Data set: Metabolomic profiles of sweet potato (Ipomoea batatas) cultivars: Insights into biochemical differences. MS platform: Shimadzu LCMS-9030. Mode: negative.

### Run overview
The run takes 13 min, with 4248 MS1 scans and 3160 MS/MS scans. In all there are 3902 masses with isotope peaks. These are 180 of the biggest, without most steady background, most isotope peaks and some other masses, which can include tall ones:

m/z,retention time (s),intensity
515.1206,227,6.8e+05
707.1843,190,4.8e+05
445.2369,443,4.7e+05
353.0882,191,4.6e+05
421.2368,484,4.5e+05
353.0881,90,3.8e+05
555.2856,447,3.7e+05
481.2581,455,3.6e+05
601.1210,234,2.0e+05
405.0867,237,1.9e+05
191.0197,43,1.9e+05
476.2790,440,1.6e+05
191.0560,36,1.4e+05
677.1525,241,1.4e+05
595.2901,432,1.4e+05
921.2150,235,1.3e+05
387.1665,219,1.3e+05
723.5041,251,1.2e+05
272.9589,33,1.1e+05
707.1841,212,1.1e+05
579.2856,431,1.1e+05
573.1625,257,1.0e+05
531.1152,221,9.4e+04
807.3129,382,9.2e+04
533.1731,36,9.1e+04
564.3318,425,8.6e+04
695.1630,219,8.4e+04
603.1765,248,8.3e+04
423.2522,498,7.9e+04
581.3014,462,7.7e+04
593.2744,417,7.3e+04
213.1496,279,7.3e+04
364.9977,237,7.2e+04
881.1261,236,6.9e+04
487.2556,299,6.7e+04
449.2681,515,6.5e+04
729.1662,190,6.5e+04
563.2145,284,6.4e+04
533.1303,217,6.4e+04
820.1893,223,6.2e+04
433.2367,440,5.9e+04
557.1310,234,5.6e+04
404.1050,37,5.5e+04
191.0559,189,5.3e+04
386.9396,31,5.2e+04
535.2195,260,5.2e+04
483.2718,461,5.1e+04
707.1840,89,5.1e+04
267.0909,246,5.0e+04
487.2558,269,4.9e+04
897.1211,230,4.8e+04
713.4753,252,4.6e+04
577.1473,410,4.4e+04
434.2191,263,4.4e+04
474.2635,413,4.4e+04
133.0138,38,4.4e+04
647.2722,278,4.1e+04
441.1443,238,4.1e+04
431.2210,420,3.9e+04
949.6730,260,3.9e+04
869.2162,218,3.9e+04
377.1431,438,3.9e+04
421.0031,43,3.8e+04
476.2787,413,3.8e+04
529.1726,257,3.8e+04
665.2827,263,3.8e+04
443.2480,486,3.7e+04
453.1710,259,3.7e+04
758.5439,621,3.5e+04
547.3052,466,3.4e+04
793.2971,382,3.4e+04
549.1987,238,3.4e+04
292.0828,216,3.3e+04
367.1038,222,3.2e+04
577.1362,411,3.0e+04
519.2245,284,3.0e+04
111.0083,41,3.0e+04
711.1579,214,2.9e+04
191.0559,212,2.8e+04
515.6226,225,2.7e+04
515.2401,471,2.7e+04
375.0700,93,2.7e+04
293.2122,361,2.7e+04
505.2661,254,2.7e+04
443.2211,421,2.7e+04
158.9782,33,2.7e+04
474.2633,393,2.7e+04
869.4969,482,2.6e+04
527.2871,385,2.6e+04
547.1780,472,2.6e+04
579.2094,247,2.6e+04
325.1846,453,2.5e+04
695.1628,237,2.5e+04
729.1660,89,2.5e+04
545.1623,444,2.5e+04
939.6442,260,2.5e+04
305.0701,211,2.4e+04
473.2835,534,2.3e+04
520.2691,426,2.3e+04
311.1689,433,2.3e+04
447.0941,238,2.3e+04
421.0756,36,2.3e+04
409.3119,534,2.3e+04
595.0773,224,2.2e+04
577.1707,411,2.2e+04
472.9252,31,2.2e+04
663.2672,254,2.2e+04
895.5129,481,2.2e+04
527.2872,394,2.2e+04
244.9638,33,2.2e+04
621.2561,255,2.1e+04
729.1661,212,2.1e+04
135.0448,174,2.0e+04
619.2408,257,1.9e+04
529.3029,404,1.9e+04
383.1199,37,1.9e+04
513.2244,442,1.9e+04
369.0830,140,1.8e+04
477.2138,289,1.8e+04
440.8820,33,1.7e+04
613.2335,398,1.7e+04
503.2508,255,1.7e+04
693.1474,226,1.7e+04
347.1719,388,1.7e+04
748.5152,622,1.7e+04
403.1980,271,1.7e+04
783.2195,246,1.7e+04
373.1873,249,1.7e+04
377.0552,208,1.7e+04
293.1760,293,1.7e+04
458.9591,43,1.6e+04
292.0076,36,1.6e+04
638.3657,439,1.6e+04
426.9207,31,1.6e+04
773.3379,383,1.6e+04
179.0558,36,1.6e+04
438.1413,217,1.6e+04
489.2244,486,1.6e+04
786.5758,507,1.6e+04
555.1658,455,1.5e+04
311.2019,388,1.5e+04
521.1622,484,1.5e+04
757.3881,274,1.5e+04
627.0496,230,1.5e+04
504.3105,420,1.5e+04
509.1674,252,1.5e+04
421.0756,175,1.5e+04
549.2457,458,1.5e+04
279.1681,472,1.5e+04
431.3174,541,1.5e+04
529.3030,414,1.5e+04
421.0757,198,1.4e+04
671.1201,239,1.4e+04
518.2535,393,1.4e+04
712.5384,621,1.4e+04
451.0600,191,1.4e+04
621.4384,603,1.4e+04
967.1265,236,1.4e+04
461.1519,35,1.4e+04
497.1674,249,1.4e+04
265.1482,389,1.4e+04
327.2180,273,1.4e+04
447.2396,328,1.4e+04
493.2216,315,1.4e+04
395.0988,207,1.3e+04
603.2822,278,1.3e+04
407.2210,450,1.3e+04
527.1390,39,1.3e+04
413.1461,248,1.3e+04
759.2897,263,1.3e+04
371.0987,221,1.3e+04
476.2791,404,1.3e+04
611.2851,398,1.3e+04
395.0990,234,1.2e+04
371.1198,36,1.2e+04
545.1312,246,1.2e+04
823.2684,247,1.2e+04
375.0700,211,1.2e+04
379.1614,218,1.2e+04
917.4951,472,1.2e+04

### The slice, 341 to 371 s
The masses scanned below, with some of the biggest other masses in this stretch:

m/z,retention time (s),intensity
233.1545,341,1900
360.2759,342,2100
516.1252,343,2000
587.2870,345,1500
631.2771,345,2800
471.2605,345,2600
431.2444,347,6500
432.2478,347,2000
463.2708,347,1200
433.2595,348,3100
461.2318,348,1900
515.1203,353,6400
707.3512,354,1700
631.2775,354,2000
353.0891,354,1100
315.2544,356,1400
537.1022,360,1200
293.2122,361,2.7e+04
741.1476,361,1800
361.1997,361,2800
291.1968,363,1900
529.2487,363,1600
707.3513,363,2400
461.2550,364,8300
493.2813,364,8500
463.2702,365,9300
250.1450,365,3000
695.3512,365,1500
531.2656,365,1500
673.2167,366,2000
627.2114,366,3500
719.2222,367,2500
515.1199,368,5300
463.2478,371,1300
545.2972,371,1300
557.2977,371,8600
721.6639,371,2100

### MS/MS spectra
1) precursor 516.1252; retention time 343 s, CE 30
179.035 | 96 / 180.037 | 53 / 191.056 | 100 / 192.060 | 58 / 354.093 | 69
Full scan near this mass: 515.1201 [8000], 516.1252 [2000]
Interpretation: Tentatively 3,4-di-O-caffeoylquinic acid, O=C(C=Cc1ccc(O)c(O)c1)OC1CC(O)(C(=O)O)CC(O)C1OC(=O)C=Cc1ccc(O)c(O)c1 (C25H24O12, [M-H]-). (p = 0.70) Likely class: Organooxygen compounds. The selected precursor is its M+1 isotope peak.

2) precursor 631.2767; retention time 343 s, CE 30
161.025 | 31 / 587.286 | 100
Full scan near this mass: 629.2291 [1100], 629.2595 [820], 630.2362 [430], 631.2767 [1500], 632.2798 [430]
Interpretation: Tentative composition C33H43O12-. (p = 0.67).
Peak formulas, by exact mass: 587.286 C32H43O10- (loss of CO2); 161.025 C9H5O3-

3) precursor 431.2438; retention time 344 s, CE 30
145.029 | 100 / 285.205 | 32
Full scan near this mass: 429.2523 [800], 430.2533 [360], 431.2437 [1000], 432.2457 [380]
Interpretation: The ion is C25H35O6-. (p = 0.99).
Peak formulas, by exact mass: 285.205 C16H29O4-; 145.029 C9H5O2-

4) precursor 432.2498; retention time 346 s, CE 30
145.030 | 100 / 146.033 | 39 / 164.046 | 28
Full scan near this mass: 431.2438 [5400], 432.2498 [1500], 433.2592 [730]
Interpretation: The ion is C25H35O6-. The selected precursor is its M+1 isotope peak. (p = 0.97)

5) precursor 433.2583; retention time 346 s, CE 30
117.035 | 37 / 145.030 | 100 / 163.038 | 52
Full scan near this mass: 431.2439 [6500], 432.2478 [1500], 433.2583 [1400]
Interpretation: The ion is C25H37O6-. A better scan would help confirm this.

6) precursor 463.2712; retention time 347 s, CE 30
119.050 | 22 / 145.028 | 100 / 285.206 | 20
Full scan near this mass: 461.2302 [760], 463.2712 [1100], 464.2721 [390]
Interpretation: Tentative composition C26H39O7-. A better scan would help confirm this. (p = 0.72).
Peak formulas, by exact mass: 285.206 C16H29O4-; 145.028 C9H5O2-; 119.050 C8H7O-

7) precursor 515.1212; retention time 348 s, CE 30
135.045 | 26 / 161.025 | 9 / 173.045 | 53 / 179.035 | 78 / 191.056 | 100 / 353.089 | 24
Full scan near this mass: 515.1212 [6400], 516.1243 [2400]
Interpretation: Likely 3,4-di-O-caffeoylquinic acid, O=C(C=Cc1ccc(O)c(O)c1)OC1CC(O)(C(=O)O)CC(O)C1OC(=O)C=Cc1ccc(O)c(O)c1 (C25H24O12, [M-H]-). (p = 0.70). Likely class: Organooxygen compounds.
Peak formulas, by exact mass: 353.089 C16H17O9-; 191.056 C7H11O6- quinate; 179.035 C9H7O4- caffeate; 173.045 C7H9O5-; 161.025 C9H5O3-; 135.045 C8H7O2-
Chance of each structure for C25H24O12 [M-H]-: 3,4-di-O-caffeoylquinic acid, O=C(C=Cc1ccc(O)c(O)c1)OC1CC(O)(C(=O)O)CC(O)C1OC(=O)C=Cc1ccc(O)c(O)c1 0.70; Isochlorogenic acid A, O=C(C=Cc1ccc(O)c(O)c1)OC1CC(O)(C(=O)O)CC(OC(=O)C=Cc2ccc(O)c(O)c2)C1O 0.05; something else 0.25

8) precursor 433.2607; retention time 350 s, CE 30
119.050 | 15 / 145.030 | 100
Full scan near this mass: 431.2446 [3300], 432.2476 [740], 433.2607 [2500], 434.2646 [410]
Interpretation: Likely formula C25H38O6 ([M-H]-, ion C25H37O6-). A better scan would help confirm this. (p = 0.92).
Peak formulas, by exact mass: 145.030 C9H5O2-; 119.050 C8H7O-
Chance of each structure for C25H38O6 [M-H]-: O=C(O)CCCCCCCC(O)CCCCCCCOC(=O)C=Cc1ccc(O)cc1 (in silico) 0.04; O=C(O)CCCCCCCCC(O)CCCCCCOC(=O)C=Cc1ccc(O)cc1 (in silico) 0.03; O=C(O)CCCCCCCCC(CCCCCCO)OC(=O)C=Cc1ccc(O)cc1 (in silico) 0.03; something else 0.90

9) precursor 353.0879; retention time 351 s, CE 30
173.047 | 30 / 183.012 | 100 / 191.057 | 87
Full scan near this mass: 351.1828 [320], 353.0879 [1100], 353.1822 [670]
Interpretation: The ion is C16H17O9-. A better scan would help confirm this.

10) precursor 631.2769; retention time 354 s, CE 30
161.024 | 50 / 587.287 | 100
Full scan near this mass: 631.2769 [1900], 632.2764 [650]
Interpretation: Tentative composition C33H43O12-. (p = 0.67).
Peak formulas, by exact mass: 587.287 C32H43O10- (loss of CO2); 161.024 C9H5O3-

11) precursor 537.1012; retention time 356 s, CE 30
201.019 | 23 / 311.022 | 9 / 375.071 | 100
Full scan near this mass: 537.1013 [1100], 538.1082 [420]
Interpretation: Likely 3,4-di-O-caffeoylquinic acid, O=C(C=Cc1ccc(O)c(O)c1)OC1CC(O)(C(=O)O)CC(O)C1OC(=O)C=Cc1ccc(O)c(O)c1 (C25H24O12, [M+Na-2H]-). (p = 0.73). Likely class: Organooxygen compounds. Another ion of the same compound would help confirm this.
Peak formulas, by exact mass: 311.022 C7H12NaO12-

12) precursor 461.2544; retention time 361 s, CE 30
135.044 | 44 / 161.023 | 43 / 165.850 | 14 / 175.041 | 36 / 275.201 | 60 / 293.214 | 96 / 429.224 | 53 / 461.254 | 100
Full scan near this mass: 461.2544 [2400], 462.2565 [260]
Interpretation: The ion is C26H37O7-. A better scan would help confirm this.

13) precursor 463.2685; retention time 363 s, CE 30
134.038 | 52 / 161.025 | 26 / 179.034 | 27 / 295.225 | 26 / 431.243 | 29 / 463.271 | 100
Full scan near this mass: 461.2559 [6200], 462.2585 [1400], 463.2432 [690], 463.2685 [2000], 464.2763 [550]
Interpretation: Tentative composition C26H39O7-. A better scan would help confirm this. (p = 0.80).
Peak formulas, by exact mass: 463.271 precursor; 431.243 C25H35O6- (loss of CH4O); 179.034 C9H7O4-; 161.025 C9H5O3-

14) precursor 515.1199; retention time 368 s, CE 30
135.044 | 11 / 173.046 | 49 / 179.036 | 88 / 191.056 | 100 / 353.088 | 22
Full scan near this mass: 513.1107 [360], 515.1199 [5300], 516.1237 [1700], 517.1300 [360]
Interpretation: Likely 3,4-di-O-caffeoylquinic acid, O=C(C=Cc1ccc(O)c(O)c1)OC1CC(O)(C(=O)O)CC(O)C1OC(=O)C=Cc1ccc(O)c(O)c1 (C25H24O12, [M-H]-). (p = 0.70). Likely class: Organooxygen compounds.
Peak formulas, by exact mass: 353.088 C16H17O9-; 191.056 C7H11O6- quinate; 179.036 C9H7O4- caffeate; 173.046 C7H9O5-
Chance of each structure for C25H24O12 [M-H]-: 3,4-di-O-caffeoylquinic acid, O=C(C=Cc1ccc(O)c(O)c1)OC1CC(O)(C(=O)O)CC(O)C1OC(=O)C=Cc1ccc(O)c(O)c1 0.70; Isochlorogenic acid A, O=C(C=Cc1ccc(O)c(O)c1)OC1CC(O)(C(=O)O)CC(OC(=O)C=Cc2ccc(O)c(O)c2)C1O 0.05; something else 0.25

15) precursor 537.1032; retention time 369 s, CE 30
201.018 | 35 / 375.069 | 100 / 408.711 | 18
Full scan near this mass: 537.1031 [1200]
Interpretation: Likely 3,4-di-O-caffeoylquinic acid, O=C(C=Cc1ccc(O)c(O)c1)OC1CC(O)(C(=O)O)CC(O)C1OC(=O)C=Cc1ccc(O)c(O)c1 (C25H24O12, [M+Na-2H]-). Another ion of the same compound would help confirm this. (p = 0.70).
Peak formulas, by exact mass: 375.069 C16H16NaO9-

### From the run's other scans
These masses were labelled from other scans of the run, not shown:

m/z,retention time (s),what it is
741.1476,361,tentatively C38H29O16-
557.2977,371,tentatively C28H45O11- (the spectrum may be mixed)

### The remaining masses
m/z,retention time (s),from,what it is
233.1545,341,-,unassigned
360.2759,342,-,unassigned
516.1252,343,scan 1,perhaps an isotope peak of C25H23O12-
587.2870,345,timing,probably an in-source fragment of the molecule that gives 631.2771 (tentatively C33H43O12-)
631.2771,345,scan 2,tentatively C33H43O12-
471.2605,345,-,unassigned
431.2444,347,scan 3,C25H35O6-
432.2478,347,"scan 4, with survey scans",probably an isotope peak of 431.2444
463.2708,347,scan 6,tentatively C26H39O7-
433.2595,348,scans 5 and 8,probably C25H38O6 [M-H]-
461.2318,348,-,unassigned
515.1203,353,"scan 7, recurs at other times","likely 3,4-di-O-caffeoylquinic acid, C25H24O12 [M-H]- (perhaps background, or a peak's tail)"
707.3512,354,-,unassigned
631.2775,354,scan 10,tentatively C33H43O12-
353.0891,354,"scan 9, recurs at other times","probably C16H17O9- (perhaps background, or a peak's tail)"
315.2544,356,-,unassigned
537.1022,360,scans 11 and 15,"likely 3,4-di-O-caffeoylquinic acid, C25H24O12 [M+Na-2H]-"
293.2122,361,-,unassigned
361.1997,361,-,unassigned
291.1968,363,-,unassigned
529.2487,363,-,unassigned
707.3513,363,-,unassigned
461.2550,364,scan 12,probably C26H37O7-
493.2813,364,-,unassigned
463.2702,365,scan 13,tentatively C26H39O7-
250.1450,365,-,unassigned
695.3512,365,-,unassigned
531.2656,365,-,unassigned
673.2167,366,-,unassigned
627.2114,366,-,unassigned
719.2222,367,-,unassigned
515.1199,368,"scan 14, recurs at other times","likely 3,4-di-O-caffeoylquinic acid, C25H24O12 [M-H]- (perhaps background, or a peak's tail)"
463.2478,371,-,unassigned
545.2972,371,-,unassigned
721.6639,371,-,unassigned